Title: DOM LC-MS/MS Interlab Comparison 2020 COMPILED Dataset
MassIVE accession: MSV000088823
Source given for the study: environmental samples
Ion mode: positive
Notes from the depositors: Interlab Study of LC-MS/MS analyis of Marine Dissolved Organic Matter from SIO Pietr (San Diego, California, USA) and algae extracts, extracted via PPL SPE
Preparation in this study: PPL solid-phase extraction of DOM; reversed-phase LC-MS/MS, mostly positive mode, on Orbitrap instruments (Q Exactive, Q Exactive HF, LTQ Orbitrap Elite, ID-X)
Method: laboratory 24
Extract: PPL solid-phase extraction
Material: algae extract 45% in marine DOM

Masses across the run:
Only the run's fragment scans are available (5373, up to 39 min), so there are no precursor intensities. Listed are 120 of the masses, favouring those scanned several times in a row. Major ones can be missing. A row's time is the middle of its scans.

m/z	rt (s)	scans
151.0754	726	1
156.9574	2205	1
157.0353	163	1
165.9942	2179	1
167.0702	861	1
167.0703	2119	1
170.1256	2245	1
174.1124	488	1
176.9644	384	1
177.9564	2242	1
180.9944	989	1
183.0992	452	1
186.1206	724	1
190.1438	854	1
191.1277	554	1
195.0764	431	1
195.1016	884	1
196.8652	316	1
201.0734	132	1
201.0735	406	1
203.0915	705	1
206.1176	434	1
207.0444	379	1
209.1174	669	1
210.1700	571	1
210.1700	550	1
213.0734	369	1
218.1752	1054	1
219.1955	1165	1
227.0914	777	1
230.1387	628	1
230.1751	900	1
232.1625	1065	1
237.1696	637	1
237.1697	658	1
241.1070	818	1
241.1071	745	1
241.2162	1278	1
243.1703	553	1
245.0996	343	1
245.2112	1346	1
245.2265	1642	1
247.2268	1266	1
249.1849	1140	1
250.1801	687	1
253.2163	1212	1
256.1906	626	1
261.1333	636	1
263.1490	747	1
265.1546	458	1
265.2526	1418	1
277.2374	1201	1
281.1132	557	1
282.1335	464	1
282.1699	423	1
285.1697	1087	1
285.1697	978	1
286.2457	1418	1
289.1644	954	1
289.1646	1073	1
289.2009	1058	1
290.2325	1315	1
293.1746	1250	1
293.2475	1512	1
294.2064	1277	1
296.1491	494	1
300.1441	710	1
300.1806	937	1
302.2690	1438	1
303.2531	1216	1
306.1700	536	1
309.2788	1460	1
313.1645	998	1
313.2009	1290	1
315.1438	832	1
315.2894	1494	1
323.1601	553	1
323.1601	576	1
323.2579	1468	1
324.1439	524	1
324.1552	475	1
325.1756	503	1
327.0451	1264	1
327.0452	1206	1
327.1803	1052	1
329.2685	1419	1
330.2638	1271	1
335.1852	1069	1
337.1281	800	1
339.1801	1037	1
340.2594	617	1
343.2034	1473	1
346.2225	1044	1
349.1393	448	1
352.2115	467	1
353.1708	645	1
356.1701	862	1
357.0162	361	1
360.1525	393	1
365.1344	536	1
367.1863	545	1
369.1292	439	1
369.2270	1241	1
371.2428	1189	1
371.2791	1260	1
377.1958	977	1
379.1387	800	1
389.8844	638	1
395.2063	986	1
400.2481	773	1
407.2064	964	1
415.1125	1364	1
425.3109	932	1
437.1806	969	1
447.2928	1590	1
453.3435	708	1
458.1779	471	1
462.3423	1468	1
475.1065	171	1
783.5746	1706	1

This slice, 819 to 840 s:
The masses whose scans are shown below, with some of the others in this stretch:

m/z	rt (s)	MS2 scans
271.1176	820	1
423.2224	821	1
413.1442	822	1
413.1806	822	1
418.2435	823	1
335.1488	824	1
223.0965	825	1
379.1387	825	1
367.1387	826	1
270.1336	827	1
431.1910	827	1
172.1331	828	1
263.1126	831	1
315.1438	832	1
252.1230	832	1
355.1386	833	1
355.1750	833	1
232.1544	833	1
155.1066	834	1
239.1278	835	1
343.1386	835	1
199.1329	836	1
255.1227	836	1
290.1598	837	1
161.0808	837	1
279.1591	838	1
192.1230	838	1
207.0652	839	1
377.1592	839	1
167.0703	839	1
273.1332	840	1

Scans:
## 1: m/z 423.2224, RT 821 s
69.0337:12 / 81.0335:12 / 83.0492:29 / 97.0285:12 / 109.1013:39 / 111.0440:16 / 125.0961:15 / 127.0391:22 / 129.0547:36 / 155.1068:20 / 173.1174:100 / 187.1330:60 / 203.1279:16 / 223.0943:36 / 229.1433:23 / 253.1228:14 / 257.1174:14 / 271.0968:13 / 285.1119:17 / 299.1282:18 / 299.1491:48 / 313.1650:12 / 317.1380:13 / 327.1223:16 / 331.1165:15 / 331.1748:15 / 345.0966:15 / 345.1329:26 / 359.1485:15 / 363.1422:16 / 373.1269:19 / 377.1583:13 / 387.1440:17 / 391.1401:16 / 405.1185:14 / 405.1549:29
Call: Likely formula C19H34O10 ([M+H]+, ion C19H35O10+).

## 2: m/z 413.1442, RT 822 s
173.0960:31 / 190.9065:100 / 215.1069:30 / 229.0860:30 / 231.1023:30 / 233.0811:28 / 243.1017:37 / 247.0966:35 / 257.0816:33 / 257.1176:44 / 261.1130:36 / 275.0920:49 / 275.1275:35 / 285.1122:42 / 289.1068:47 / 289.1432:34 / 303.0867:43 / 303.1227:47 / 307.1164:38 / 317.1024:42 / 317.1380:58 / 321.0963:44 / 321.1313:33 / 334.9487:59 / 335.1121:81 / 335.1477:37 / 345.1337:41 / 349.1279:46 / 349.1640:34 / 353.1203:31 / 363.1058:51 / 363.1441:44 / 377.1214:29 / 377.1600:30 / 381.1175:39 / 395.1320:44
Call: Likely formula C19H24O10 ([M+H]+, ion C19H25O10+). (p = 0.87)

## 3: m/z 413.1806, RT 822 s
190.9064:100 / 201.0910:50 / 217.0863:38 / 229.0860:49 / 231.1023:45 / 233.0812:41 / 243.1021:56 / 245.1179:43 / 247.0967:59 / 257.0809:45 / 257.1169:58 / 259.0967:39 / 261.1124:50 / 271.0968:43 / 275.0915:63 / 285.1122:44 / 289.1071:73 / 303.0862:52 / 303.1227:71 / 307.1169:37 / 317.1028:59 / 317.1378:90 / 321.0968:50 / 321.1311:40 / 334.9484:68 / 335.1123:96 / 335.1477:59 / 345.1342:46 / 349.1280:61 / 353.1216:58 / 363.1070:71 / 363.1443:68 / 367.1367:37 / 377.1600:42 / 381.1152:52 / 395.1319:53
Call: Likely formula C20H28O9 ([M+H]+, ion C20H29O9+). (p = 0.87)

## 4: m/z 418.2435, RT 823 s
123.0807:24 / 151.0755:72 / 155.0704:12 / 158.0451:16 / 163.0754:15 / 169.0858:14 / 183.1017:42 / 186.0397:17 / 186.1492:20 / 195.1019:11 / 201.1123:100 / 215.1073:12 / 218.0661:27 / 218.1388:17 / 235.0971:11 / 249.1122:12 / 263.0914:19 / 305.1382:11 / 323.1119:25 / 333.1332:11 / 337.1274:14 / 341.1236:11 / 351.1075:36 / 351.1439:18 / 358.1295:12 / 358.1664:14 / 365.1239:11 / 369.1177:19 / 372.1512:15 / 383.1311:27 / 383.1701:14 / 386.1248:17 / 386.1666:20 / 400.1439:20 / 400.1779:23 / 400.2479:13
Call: Tentative composition C20H36NO8+. This spectrum alone may not be enough to confirm it.

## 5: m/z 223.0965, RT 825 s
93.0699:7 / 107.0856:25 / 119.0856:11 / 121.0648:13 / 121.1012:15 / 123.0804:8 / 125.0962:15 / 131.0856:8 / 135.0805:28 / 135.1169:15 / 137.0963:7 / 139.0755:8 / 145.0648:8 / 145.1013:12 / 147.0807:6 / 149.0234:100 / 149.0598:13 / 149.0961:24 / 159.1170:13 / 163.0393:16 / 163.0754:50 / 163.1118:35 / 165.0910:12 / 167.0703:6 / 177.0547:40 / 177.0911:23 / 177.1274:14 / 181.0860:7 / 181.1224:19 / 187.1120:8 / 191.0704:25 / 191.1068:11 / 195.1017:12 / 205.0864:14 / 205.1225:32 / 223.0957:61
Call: [M+H]+ of C12H14O4; a weak lead is Diethyl phthalate, CCOC(=O)c1ccccc1C(=O)OCC or something close to it. (p = 0.59).
Ranked candidates for C12H14O4 [M+H]+: Diethyl phthalate, CCOC(=O)c1ccccc1C(=O)OCC: 23% | something else: 77%

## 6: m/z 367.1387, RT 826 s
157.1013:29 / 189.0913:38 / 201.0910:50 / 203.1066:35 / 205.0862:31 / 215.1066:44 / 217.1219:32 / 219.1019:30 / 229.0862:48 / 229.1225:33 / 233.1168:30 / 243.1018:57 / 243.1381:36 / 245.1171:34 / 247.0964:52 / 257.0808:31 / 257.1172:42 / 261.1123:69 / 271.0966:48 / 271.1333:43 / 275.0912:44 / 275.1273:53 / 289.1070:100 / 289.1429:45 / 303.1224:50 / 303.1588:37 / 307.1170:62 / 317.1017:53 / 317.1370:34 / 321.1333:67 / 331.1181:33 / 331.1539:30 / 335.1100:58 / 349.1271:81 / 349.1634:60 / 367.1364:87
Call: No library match. Formula: undetermined. Mass differences fit 2 H2O to 331.1181, CH2O2 to 321.1333, C2H4O2 to 307.1170, CH2O2 + H2O to 303.1224. Low-mass fragments fit 157.1013 C12H13+.

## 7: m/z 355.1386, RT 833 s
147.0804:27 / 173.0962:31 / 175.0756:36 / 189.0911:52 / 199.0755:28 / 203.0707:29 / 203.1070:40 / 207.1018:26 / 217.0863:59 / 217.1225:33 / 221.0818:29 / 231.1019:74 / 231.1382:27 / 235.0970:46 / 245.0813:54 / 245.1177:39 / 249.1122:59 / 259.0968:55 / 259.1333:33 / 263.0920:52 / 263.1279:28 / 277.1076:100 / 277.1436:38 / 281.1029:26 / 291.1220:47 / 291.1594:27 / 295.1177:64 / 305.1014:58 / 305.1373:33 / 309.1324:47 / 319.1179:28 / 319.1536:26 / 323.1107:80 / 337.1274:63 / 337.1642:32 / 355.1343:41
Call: Likely formula C17H22O8 ([M+H]+, ion C17H23O8+). (p = 0.95)

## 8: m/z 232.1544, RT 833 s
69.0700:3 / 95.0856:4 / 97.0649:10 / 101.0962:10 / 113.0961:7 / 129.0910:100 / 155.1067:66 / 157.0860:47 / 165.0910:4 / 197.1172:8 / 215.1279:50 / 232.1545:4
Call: The ion is C11H22NO4+. (p = 1.00)

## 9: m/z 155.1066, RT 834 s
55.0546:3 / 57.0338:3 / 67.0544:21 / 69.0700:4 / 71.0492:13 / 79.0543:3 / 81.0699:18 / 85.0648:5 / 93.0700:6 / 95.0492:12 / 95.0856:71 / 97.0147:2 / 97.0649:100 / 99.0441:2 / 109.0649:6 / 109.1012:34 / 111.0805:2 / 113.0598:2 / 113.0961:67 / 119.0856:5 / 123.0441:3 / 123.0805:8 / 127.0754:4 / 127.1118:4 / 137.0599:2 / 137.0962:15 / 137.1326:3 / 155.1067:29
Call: The ion is C9H15O2+. (p = 1.00)

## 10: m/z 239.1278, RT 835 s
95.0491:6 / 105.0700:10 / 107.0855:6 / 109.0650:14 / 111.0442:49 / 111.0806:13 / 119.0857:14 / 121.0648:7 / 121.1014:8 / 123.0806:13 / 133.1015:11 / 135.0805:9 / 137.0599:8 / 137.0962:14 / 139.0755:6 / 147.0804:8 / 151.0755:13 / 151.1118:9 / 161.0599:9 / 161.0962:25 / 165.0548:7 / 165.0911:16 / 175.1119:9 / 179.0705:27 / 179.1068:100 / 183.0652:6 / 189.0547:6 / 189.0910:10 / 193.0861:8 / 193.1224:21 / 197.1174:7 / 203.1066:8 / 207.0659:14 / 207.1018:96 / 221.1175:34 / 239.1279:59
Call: The ion is C13H19O4+. (p = 1.00)

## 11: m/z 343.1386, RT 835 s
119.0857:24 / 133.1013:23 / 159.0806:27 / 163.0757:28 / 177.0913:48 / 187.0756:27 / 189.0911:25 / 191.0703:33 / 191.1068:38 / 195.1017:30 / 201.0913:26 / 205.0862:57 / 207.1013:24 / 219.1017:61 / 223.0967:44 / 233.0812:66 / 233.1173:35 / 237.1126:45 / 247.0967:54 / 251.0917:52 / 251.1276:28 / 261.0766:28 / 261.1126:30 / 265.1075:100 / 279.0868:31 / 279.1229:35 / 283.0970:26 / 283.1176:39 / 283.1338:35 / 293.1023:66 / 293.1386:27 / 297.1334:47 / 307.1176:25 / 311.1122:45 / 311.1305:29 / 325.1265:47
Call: Likely formula C16H22O8 ([M+H]+, ion C16H23O8+). (p = 0.95)

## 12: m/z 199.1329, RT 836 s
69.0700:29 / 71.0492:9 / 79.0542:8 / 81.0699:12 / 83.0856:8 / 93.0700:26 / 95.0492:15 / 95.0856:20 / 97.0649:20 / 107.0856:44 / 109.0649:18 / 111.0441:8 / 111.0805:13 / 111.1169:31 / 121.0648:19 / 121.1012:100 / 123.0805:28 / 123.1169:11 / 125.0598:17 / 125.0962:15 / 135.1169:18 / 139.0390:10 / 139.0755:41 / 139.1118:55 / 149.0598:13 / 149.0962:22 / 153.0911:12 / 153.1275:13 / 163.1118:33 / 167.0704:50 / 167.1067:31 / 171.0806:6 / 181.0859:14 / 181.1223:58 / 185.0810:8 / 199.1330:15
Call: Likely formula C11H18O3 ([M+H]+, ion C11H19O3+). (p = 0.85)

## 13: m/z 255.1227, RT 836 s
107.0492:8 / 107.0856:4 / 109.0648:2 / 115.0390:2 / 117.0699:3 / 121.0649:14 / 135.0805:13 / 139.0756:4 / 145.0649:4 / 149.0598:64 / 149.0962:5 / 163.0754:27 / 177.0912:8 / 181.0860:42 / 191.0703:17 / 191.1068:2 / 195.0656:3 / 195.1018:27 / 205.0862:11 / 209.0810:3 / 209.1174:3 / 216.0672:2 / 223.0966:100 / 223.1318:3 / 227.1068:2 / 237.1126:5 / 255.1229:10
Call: Likely formula C13H18O5 ([M+H]+, ion C13H19O5+). (p = 0.88)

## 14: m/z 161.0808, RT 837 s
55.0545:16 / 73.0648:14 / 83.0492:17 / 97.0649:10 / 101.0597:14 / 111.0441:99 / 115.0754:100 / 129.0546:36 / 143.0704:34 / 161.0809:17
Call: The ion is C7H13O4+. May be an in-source fragment. (p = 1.00)

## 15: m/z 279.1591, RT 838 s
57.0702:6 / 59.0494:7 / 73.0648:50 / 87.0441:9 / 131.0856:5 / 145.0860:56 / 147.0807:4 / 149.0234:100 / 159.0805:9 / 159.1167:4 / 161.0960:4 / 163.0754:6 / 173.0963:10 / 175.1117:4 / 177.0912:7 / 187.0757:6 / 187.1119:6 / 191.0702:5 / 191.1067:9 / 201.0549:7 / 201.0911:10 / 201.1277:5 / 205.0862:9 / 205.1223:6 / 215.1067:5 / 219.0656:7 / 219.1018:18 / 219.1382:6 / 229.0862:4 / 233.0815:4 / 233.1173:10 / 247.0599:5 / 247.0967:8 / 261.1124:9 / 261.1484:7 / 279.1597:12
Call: Likely formula C16H22O4 ([M+H]+, ion C16H23O4+). (p = 1.00).
Ranked candidates for C16H22O4 [M+H]+: Dibutyl phthalate, CCCCOC(=O)c1ccccc1C(=O)OCCCC: 16% | COC(=O)C(C)(C)c1ccc(C(C)(C)C(=O)OC)cc1: 5% | something else: 79%

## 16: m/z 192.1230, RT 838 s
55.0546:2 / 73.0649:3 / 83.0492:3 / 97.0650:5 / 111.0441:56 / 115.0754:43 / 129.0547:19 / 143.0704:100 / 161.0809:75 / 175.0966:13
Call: The ion is C8H18NO4+. (p = 1.00)

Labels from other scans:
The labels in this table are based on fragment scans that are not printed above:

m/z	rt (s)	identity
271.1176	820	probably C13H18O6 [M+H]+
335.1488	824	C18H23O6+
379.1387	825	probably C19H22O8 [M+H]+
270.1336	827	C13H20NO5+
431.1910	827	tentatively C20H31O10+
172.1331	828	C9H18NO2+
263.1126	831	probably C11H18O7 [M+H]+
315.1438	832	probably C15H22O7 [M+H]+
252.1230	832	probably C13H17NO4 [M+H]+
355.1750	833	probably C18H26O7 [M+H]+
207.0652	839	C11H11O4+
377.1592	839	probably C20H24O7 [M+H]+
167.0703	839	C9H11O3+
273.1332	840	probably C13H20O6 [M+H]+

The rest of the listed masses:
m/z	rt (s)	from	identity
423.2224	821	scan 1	probably C19H34O10 [M+H]+
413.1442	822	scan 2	probably C19H24O10 [M+H]+
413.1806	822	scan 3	probably C20H28O9 [M+H]+
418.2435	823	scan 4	tentatively C20H36NO8+
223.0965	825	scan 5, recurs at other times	tentatively Diethyl phthalate or an isomer, C12H14O4 [M+H]+, usually a lab contaminant (perhaps background, or a peak's tail)
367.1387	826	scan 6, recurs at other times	unassigned (perhaps background, or a peak's tail)
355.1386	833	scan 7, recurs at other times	probably C17H22O8 [M+H]+ (perhaps background, or a peak's tail)
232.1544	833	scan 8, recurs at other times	C11H22NO4+ (perhaps background, or a peak's tail)
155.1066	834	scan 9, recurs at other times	C9H15O2+ (perhaps background, or a peak's tail)
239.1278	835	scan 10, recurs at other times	C13H19O4+ (perhaps background, or a peak's tail)
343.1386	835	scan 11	probably C16H22O8 [M+H]+
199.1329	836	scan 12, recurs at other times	probably C11H18O3 [M+H]+ (perhaps background, or a peak's tail)
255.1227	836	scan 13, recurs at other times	probably C13H18O5 [M+H]+ (perhaps background, or a peak's tail)
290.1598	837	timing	probably [M+NH4]+ of the molecule that gives 273.1332 (C13H20O6)
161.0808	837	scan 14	C7H13O4+
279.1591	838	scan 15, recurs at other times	probably C16H22O4 [M+H]+ (perhaps background, or a peak's tail)
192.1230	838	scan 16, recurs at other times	C8H18NO4+ (perhaps background, or a peak's tail)

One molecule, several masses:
- At 840 s, 2 masses probably come from one molecule, C13H20O6: 273.1332 [M+H]+ and 290.1598 [M+NH4]+.